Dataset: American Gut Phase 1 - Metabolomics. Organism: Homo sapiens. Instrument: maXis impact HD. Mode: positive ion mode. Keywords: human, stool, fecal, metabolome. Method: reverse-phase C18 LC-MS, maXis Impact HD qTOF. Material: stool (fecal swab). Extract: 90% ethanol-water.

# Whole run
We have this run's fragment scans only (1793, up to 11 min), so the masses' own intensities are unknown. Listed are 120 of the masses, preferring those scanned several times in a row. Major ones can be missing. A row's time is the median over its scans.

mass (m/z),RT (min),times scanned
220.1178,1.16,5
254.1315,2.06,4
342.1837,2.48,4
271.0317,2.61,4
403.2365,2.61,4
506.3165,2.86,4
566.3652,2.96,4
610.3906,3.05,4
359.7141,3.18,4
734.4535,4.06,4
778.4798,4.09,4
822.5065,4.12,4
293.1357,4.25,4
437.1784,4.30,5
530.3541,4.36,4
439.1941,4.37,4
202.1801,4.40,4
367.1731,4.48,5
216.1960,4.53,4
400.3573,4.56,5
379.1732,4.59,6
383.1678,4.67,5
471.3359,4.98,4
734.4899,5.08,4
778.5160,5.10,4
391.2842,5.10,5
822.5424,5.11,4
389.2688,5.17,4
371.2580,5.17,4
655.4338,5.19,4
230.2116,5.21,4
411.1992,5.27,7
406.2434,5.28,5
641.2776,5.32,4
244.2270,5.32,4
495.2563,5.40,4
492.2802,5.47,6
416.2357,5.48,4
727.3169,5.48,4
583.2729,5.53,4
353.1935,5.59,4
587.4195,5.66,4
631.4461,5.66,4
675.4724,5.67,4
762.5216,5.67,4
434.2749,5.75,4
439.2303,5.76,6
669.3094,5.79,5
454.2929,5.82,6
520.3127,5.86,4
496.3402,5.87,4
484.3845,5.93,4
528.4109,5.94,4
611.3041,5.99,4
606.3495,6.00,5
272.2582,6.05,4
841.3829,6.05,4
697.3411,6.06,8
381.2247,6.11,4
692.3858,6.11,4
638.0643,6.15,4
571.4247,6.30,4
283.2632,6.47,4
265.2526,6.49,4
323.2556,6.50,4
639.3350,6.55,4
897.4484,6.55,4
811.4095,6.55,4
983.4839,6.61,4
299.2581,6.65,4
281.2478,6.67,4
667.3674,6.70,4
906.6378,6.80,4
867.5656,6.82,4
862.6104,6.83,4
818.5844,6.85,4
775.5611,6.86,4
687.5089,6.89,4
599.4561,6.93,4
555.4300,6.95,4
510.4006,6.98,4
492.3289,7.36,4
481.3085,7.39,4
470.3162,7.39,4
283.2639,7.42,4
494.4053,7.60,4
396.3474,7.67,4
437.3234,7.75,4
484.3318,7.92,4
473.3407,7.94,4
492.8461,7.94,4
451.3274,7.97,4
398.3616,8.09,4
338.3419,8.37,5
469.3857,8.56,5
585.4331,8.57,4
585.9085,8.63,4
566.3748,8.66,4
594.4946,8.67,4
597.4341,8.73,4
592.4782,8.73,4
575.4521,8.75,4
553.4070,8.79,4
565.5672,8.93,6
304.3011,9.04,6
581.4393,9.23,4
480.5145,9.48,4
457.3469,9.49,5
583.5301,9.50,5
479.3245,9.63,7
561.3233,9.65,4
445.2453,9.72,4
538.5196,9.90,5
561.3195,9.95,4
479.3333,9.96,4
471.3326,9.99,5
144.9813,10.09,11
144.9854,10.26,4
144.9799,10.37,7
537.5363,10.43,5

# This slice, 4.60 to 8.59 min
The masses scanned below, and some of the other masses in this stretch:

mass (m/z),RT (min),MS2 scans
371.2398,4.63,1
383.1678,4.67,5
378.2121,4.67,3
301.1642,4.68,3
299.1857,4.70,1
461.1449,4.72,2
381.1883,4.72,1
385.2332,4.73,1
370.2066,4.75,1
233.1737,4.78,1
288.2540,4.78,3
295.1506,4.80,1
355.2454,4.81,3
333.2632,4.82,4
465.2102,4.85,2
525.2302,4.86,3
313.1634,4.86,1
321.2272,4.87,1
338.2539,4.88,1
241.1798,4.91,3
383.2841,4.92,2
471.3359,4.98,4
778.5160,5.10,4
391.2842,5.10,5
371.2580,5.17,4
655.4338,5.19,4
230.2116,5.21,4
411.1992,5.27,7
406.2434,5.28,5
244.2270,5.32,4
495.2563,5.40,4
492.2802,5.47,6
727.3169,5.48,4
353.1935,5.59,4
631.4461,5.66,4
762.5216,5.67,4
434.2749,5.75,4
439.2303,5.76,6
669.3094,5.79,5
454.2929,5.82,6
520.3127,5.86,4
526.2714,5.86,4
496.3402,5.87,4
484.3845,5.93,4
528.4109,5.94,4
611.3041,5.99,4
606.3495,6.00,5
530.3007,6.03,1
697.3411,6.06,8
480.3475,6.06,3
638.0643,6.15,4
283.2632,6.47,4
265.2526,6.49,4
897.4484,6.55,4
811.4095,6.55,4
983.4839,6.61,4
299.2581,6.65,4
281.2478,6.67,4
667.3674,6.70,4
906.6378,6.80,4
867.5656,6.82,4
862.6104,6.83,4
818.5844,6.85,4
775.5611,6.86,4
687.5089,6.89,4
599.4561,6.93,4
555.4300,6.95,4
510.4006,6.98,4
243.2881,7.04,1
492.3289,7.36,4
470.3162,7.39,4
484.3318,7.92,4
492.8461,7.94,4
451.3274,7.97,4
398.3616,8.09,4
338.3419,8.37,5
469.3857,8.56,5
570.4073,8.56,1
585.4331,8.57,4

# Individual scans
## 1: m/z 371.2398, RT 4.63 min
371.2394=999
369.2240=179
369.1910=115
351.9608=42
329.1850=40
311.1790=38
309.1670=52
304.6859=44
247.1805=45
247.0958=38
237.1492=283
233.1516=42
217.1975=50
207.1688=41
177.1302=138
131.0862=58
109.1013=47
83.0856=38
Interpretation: Low-mass fragments fit 131.0862 C10H11+, 109.1013 C8H13+, 83.0856 C6H11+. No confident formula. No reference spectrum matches.

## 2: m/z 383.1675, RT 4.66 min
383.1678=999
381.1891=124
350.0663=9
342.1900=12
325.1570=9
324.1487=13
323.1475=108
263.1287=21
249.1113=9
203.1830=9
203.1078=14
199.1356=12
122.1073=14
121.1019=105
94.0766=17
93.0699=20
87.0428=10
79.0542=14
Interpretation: Ion C17H28NaO8+, likely [M+Na]+ of C17H28O8; structure open. (p = 0.94). Class: Carboxylic acids and derivatives.
Peaks: 79.0542 C6H7+ | 93.0699 C7H9+ | 121.1019 C9H13+ | 249.1113 C14H17O4+ | 263.1287 C15H19O4+ | 383.1678 C17H28NaO8+ (precursor)

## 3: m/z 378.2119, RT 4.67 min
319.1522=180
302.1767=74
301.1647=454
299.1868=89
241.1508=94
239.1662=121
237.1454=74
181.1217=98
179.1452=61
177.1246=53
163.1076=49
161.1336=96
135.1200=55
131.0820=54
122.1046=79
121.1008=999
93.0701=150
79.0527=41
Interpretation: Comes out with scan 2, and together they fit one molecule, C17H28O8, as [M+Na]+ there and [M+NH4]+ here. So this ion is probably C17H32NO8+.
Peaks: 93.0701 C7H9+ | 121.1008 C9H13+ | 181.1217 C11H17O2+ | 301.1647 C15H25O6+ (C2H7NO2 lost)

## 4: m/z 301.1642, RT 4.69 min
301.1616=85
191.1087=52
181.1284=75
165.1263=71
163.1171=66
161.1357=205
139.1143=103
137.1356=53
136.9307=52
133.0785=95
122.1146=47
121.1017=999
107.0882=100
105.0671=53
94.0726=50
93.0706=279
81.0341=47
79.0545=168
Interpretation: Ion C15H25O6+, likely [M+H]+ of C15H24O6; structure open. (p = 0.79).
Peaks: 79.0545 C6H7+ | 81.0341 C5H5O+ | 93.0706 C7H9+ | 121.1017 C9H13+ | 165.1263 C11H17O+ | 301.1616 C15H25O6+ (precursor)

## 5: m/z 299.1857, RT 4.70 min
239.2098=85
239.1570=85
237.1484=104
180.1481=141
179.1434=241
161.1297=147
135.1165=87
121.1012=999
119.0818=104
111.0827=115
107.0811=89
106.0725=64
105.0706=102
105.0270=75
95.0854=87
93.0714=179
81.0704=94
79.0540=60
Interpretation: Ion C16H27O5+, likely [M+H]+ of C16H26O5; structure open. (p = 0.79).
Peaks: 79.0540 C6H7+ | 81.0704 C6H9+ | 95.0854 C7H11+ | 105.0706 C8H9+ | 121.1012 C9H13+ | 135.1165 C10H15+ | 179.1434 C12H19O+ | 237.1484 C14H21O3+ (C2H6O2 lost)

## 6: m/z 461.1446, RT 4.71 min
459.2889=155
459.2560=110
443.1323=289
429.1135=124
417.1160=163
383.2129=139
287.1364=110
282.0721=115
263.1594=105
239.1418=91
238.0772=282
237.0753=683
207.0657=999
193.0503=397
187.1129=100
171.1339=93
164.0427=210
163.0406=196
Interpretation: Tentative composition C23H25O10+. (p = 0.87).
Peaks: 193.0503 C10H9O4+ | 207.0657 C11H11O4+ | 237.0753 C12H13O5+ | 239.1418 C17H19O+ | 282.0721 C13H14O7+• | 417.1160 C21H21O9+ (C2H4O lost) | 443.1323 C23H23O9+ (H2O lost)

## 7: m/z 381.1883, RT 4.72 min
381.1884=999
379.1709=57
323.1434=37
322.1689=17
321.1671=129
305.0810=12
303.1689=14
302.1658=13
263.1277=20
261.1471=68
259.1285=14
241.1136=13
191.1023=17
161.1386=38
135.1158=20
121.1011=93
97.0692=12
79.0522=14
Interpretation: Tentative composition C18H30NaO7+. (p = 0.88).
Peaks: 121.1011 C9H13+ | 135.1158 C10H15+ | 259.1285 C14H20NaO3+ | 263.1277 C15H19O4+ | 321.1671 C16H26NaO5+ (C2H4O2 lost) | 381.1884 C18H30NaO7+ (precursor)

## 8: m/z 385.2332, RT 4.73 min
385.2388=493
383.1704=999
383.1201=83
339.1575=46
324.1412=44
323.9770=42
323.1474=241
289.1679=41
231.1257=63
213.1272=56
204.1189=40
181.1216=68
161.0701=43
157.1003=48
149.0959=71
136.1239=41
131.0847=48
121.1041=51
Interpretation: Tentative composition C22H34NaO4+. This scan alone may not settle the call. Some main peaks are unassigned, so the spectrum may be mixed.

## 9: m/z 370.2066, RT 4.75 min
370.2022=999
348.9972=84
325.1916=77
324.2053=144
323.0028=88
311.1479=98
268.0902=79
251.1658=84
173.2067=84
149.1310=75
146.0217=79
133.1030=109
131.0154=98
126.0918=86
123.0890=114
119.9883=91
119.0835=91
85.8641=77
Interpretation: Tentative composition C19H32NO4S+. This scan alone may not settle the call.

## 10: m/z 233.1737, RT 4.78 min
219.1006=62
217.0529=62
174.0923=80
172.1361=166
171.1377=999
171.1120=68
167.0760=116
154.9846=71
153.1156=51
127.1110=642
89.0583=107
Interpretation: Tentative composition C12H25O4+. (p = 0.52).
Peaks: 127.1110 C8H15O+ | 171.1377 C10H19O2+ (C2H6O2 lost)
Ranked candidates for C12H24O4 [M+H]+: 0.46 2-(2-hydroxyethoxy)ethyl octanoate, CCCCCCCC(=O)OCCOCCO | 0.54 not listed

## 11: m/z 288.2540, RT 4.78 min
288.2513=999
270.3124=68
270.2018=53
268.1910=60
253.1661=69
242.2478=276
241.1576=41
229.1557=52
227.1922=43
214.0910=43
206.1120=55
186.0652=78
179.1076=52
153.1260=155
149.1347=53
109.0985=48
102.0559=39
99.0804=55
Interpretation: Ion C16H34NO3+, likely [M+H]+ of C16H33NO3; structure open.

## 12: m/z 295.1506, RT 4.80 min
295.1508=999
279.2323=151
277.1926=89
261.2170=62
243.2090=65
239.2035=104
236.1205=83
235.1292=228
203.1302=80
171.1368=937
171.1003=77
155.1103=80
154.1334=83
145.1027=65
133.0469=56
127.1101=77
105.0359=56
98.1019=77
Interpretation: Tentative composition C14H24NaO5+. This scan alone may not settle the call. (p = 0.77).
Peaks: 171.1003 C9H15O3+ | 171.1368 C10H19O2+ | 235.1292 C12H20NaO3+ (C2H4O2 lost) | 295.1508 C14H24NaO5+ (precursor)

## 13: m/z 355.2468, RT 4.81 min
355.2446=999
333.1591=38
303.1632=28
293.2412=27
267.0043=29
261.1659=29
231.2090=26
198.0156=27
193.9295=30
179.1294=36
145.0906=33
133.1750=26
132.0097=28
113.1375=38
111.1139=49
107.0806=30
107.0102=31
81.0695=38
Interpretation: Ion formula C18H36NaO5+; adduct and structure open. Another ion of the same compound would help confirm this.

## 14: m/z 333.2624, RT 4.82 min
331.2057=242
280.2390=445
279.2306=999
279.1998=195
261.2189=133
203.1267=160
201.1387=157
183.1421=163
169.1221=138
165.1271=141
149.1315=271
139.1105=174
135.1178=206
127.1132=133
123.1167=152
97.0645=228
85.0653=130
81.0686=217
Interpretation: Ion formula C18H37O5+; adduct and structure open. This scan alone may not settle the call. (p = 0.93).
Peaks: 85.0653 C5H9O+ | 97.0645 C6H9O+ | 123.1167 C9H15+ | 139.1105 C9H15O+ | 149.1315 C11H17+ | 165.1271 C11H17O+ | 169.1221 C10H17O2+ | 203.1267 C10H19O4+ | 279.2306 C18H31O2+ (3 H2O lost)
Ranked candidates for C18H36O5 [M+H]+: 0.11 9,10,12-trihydroxyoctadecanoic acid, CCCCCCC(O)CC(O)C(O)CCCCCCCC(=O)O | 0.07 Isophloionolic acid, O=C(O)CCCCCCCC(O)C(O)CCCCCCCCO | 0.07 9,10,13-trihydroxystearic acid, CCCCCC(O)CCC(O)C(O)CCCCCCCC(=O)O | 0.03 9,10,14-trihydroxyoctadecanoic acid, CCCCC(O)CCCC(O)C(O)CCCCCCCC(=O)O | 0.03 10,13,16-trihydroxyoctadecanoic acid, CCC(O)CCC(O)CCC(O)CCCCCCCCC(=O)O | 0.69 not listed

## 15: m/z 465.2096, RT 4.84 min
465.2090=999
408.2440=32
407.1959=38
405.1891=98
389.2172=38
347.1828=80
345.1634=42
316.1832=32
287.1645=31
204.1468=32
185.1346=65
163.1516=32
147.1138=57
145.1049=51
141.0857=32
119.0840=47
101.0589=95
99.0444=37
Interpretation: Tentative composition C22H34NaO9+.

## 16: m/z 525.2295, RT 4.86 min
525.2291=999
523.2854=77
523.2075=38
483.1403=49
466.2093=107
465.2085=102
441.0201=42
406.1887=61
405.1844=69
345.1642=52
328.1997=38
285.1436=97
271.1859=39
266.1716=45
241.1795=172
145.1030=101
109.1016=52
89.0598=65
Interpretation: Tentative composition C24H38NaO11+. This scan alone may not settle the call.

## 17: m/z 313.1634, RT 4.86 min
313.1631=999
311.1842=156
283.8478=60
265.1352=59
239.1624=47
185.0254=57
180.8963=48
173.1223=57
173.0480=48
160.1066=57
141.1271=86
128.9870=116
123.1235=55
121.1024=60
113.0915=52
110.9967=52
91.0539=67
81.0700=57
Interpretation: Neutral losses: C2H2O3 to 239.1624. Low-mass fragments fit 91.0539 C7H7+, 81.0700 C6H9+. Often a marker: 91.0539 (benzyl or tropylium); isomers are possible. No confident formula. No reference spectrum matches.

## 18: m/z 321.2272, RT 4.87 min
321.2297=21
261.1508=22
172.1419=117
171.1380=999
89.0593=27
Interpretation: [M+H]+ of C16H32O6, probably 2-[2-[2-(2-hydroxyethoxy)ethoxy]ethoxy]ethyl octanoate, CCCCCCCC(=O)OCCOCCOCCOCCO. (p = 0.81). Class: Fatty Acyls.
Peaks: 171.1380 C10H19O2+ (piece *CCOC(=O)CCCCCCC) | 321.2297 C16H33O6+ (precursor)
Ranked candidates for C16H32O6 [M+H]+: 0.81 2-[2-[2-(2-hydroxyethoxy)ethoxy]ethoxy]ethyl octanoate, CCCCCCCC(=O)OCCOCCOCCOCCO | 0.19 not listed

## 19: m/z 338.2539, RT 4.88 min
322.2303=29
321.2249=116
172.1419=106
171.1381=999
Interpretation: Appears at about the same time as scan 18, and the two masses fit one molecule, C16H32O6, as [M+H]+ there and [M+NH4]+ here. [M+NH4]+ of C16H32O6, probably 2-[2-[2-(2-hydroxyethoxy)ethoxy]ethoxy]ethyl octanoate, CCCCCCCC(=O)OCCOCCOCCOCCO. (p = 0.70). Class: Fatty Acyls.
Peaks: 171.1381 C10H19O2+ (piece *CCOC(=O)CCCCCCC) | 321.2249 C16H33O6+ (NH3 lost)
Ranked candidates for C16H32O6 [M+NH4]+: 0.70 2-[2-[2-(2-hydroxyethoxy)ethoxy]ethoxy]ethyl octanoate, CCCCCCCC(=O)OCCOCCOCCOCCO | 0.04 CCCCC(CC)C(=O)OCCOCCOCCOCCO | 0.26 not listed

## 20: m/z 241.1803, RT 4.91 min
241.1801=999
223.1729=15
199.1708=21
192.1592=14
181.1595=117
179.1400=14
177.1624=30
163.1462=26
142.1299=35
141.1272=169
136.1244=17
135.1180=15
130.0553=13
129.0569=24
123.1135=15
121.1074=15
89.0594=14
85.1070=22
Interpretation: Ion formula C14H25O3+; adduct and structure open. This scan alone may not settle the call.

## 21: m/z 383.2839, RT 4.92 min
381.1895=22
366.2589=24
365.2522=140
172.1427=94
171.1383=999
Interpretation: Tentative composition C18H40NO7+. The selected precursor is its M+1 isotope peak. (p = 0.64)

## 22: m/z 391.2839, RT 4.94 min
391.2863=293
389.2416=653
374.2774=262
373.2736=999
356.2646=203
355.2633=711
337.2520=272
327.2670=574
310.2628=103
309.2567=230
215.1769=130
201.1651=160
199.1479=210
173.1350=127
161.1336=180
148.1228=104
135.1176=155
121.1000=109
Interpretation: Tentatively 12-Ketolithocholic acid, CC(CCC(=O)O)C1CCC2C3CCC4CC(O)CCC4(C)C3CC(=O)C12C (C24H38O4, [M+H]+). (p = 0.57). Class: Steroids and steroid derivatives.
Peaks: 121.1000 C9H13+ | 199.1479 C15H19+ | 309.2567 C23H33+ | 327.2670 C23H35O+ (CH2O2 + H2O lost) | 337.2520 C24H33O+ (3 H2O lost) | 355.2633 C24H35O2+ (2 H2O lost) | 373.2736 C24H37O3+ (H2O lost) | 391.2863 C24H39O4+ (precursor)
Ranked candidates for C24H38O4 [M+H]+: 0.57 12-Ketolithocholic acid, CC(CCC(=O)O)C1CCC2C3CCC4CC(O)CCC4(C)C3CC(=O)C12C | 0.07 CC(CCC(=O)O)C1CCC2C3CCC4CCCCC4(C)C3C(=O)C(O)C12C | 0.04 3beta-Hydroxy-11-oxo-5beta-cholan-24-oic Acid, CC(CCC(=O)O)C1CCC2C3CCC4CC(O)CCC4(C)C3C(=O)CC12C | 0.04 3a,7k-chenodeoxy-cholic-acid, CC(CCC(=O)O)C1CCC2C3C(=O)CC4CC(O)CCC4(C)C3CCC12C | 0.04 7beta-Hydroxy-12-oxo-5beta-cholan-24-oic Acid, CC(CCC(=O)O)C1CCC2C3C(O)CC4CCCCC4(C)C3CC(=O)C12C | 0.24 not listed

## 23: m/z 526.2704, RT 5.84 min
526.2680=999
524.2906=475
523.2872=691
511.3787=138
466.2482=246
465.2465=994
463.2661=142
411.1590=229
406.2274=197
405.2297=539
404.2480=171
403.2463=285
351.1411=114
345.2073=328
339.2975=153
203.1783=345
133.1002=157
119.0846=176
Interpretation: Low-mass fragments fit 119.0846 C9H11+. No confident formula. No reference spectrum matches.

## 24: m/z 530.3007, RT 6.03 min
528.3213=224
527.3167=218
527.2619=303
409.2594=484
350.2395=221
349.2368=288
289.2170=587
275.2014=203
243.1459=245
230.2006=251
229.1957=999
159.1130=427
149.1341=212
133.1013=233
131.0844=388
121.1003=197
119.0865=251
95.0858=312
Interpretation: Low-mass fragments fit 131.0844 C10H11+, 121.1003 C9H13+, 95.0858 C7H11+. No confident formula. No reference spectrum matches.

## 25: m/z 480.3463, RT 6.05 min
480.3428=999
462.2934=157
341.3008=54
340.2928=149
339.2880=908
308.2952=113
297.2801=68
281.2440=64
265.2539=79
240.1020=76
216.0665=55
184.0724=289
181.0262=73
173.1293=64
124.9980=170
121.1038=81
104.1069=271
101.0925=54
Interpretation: Likely the lipid LPC O-16:1 (C24H50NO6P, [M+H]+). (p = 0.75).
Peaks: 104.1069 C5H14NO+ | 181.0262 C5H10O5P+ | 184.0724 C5H15NO4P+ | 297.2801 C19H37O2+ | 308.2952 C20H38NO+ | 339.2880 C21H39O3+ | 480.3428 C24H51NO6P+ (precursor)

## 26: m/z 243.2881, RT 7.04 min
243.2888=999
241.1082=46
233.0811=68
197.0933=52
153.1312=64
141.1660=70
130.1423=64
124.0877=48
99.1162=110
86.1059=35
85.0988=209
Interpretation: Tentative composition C16H36N+. The selected precursor is its M+1 isotope peak.

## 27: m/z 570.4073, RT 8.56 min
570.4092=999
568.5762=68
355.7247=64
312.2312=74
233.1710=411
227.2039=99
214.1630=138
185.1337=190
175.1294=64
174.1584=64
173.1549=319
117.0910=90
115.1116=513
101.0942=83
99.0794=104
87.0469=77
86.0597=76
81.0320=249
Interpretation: Low-mass fragments fit 117.0910 C6H13O2+, 86.0597 C4H8NO+. No confident formula. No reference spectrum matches.

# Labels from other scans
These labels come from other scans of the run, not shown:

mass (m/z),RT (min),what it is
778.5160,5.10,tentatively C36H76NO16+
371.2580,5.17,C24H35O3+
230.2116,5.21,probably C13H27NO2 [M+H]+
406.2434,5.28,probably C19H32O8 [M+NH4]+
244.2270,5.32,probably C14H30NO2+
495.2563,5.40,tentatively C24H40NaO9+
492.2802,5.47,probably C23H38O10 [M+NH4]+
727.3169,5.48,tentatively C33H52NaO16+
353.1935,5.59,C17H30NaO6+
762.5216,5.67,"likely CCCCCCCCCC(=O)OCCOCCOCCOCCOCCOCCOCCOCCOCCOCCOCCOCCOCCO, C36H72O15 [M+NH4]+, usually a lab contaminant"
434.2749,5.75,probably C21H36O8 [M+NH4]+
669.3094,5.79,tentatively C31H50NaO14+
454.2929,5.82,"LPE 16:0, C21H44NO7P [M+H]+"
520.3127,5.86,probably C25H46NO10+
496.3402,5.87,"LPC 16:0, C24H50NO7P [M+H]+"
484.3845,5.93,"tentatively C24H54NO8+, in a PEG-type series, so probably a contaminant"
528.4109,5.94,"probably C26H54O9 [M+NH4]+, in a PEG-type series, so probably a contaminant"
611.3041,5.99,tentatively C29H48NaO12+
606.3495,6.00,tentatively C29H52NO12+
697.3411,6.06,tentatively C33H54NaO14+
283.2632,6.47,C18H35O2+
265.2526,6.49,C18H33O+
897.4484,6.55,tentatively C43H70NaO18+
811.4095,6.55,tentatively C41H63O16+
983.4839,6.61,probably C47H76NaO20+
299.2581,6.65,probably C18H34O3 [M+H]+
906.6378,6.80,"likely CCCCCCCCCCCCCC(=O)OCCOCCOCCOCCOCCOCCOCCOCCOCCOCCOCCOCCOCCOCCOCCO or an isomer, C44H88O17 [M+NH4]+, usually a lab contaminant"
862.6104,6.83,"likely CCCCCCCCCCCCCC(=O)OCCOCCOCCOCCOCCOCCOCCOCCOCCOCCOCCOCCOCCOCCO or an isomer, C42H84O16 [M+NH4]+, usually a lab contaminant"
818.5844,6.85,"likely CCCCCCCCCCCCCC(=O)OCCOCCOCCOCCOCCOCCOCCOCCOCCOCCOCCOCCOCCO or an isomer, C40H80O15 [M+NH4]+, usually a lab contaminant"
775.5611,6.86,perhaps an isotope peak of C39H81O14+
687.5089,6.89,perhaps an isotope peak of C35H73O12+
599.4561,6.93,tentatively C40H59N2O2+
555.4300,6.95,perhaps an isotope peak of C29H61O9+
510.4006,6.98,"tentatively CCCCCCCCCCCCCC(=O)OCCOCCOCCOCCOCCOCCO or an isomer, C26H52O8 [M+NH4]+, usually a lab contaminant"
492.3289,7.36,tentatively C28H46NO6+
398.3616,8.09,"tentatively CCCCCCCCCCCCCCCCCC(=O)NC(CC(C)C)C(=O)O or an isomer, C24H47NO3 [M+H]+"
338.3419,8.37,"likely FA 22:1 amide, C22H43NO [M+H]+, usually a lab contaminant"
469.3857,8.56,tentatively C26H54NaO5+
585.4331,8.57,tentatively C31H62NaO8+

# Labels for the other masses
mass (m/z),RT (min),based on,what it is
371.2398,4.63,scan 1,unlabelled
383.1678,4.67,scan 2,probably C17H28O8 [M+Na]+
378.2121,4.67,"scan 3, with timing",probably [M+NH4]+ of the molecule that gives 383.1678 (C17H28O8)
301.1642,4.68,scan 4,probably C15H24O6 [M+H]+
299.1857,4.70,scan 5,probably C16H26O5 [M+H]+
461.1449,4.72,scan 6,tentatively C23H25O10+
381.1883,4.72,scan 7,tentatively C18H30NaO7+
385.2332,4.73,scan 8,tentatively C22H34NaO4+ (the spectrum may be mixed)
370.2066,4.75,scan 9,tentatively C19H32NO4S+
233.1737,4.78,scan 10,tentatively C12H25O4+
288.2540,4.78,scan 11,probably C16H33NO3 [M+H]+
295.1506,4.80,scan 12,tentatively C14H24NaO5+
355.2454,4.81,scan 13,probably C18H36NaO5+
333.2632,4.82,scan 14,probably C18H37O5+
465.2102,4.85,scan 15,tentatively C22H34NaO9+
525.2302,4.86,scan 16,tentatively C24H38NaO11+
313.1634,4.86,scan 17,unlabelled
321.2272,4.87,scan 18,"likely 2-[2-[2-(2-hydroxyethoxy)ethoxy]ethoxy]ethyl octanoate, C16H32O6 [M+H]+, usually a lab contaminant"
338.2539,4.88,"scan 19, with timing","probably [M+NH4]+ of the molecule that gives 321.2272 (C16H32O6), usually a lab contaminant"
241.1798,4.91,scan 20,probably C14H25O3+
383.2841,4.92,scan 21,perhaps an isotope peak of C18H40NO7+
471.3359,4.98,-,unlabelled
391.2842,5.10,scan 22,"tentatively 12-Ketolithocholic acid, C24H38O4 [M+H]+"
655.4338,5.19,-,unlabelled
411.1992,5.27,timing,probably [M+Na]+ of the molecule that gives 406.2434 (C19H32O8)
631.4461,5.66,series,"likely an ethoxylated polymer, one of a series with steps of C2H4O"
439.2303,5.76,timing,probably [M+Na]+ of the molecule that gives 434.2749 (C21H36O8)
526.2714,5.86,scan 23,unlabelled
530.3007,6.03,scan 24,unlabelled
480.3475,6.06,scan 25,"likely LPC O-16:1, C24H50NO6P [M+H]+"
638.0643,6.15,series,"likely an ethoxylated polymer, one of a series with steps of C2H4O"
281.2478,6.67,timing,probably [M+H-H2O]+ of the molecule that gives 299.2581 (C18H34O3)
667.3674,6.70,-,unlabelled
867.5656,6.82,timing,"probably [M+Na]+ of the molecule that gives 862.6104 (C42H84O16), usually a lab contaminant"
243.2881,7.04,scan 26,perhaps an isotope peak of C16H36N+
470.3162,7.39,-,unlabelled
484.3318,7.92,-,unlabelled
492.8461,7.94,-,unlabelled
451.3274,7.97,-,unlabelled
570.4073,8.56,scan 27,unlabelled

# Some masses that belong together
- At 4.67 min, 2 masses probably come from one molecule, C17H28O8: 383.1678 [M+Na]+ and 378.2121 [M+NH4]+.
- At 4.87 min, 2 masses probably come from one molecule, likely 2-[2-[2-(2-hydroxyethoxy)ethoxy]ethoxy]ethyl octanoate (C16H32O6), usually a lab contaminant: 321.2272 [M+H]+ and 338.2539 [M+NH4]+.
- At 5.28 min, 2 masses probably come from one molecule, C19H32O8: 406.2434 [M+NH4]+ and 411.1992 [M+Na]+.
- At 5.75 min, 2 masses probably come from one molecule, C21H36O8: 434.2749 [M+NH4]+ and 439.2303 [M+Na]+.
- At 6.65 min, 2 masses probably come from one molecule, C18H34O3: 299.2581 [M+H]+ and 281.2478 [M+H-H2O]+.
- At 6.83 min, 2 masses probably come from one molecule, likely CCCCCCCCCCCCCC(=O)OCCOCCOCCOCCOCCOCCOCCOCCOCCOCCOCCOCCOCCOCCO or an isomer (C42H84O16), usually a lab contaminant: 862.6104 [M+NH4]+ and 867.5656 [M+Na]+.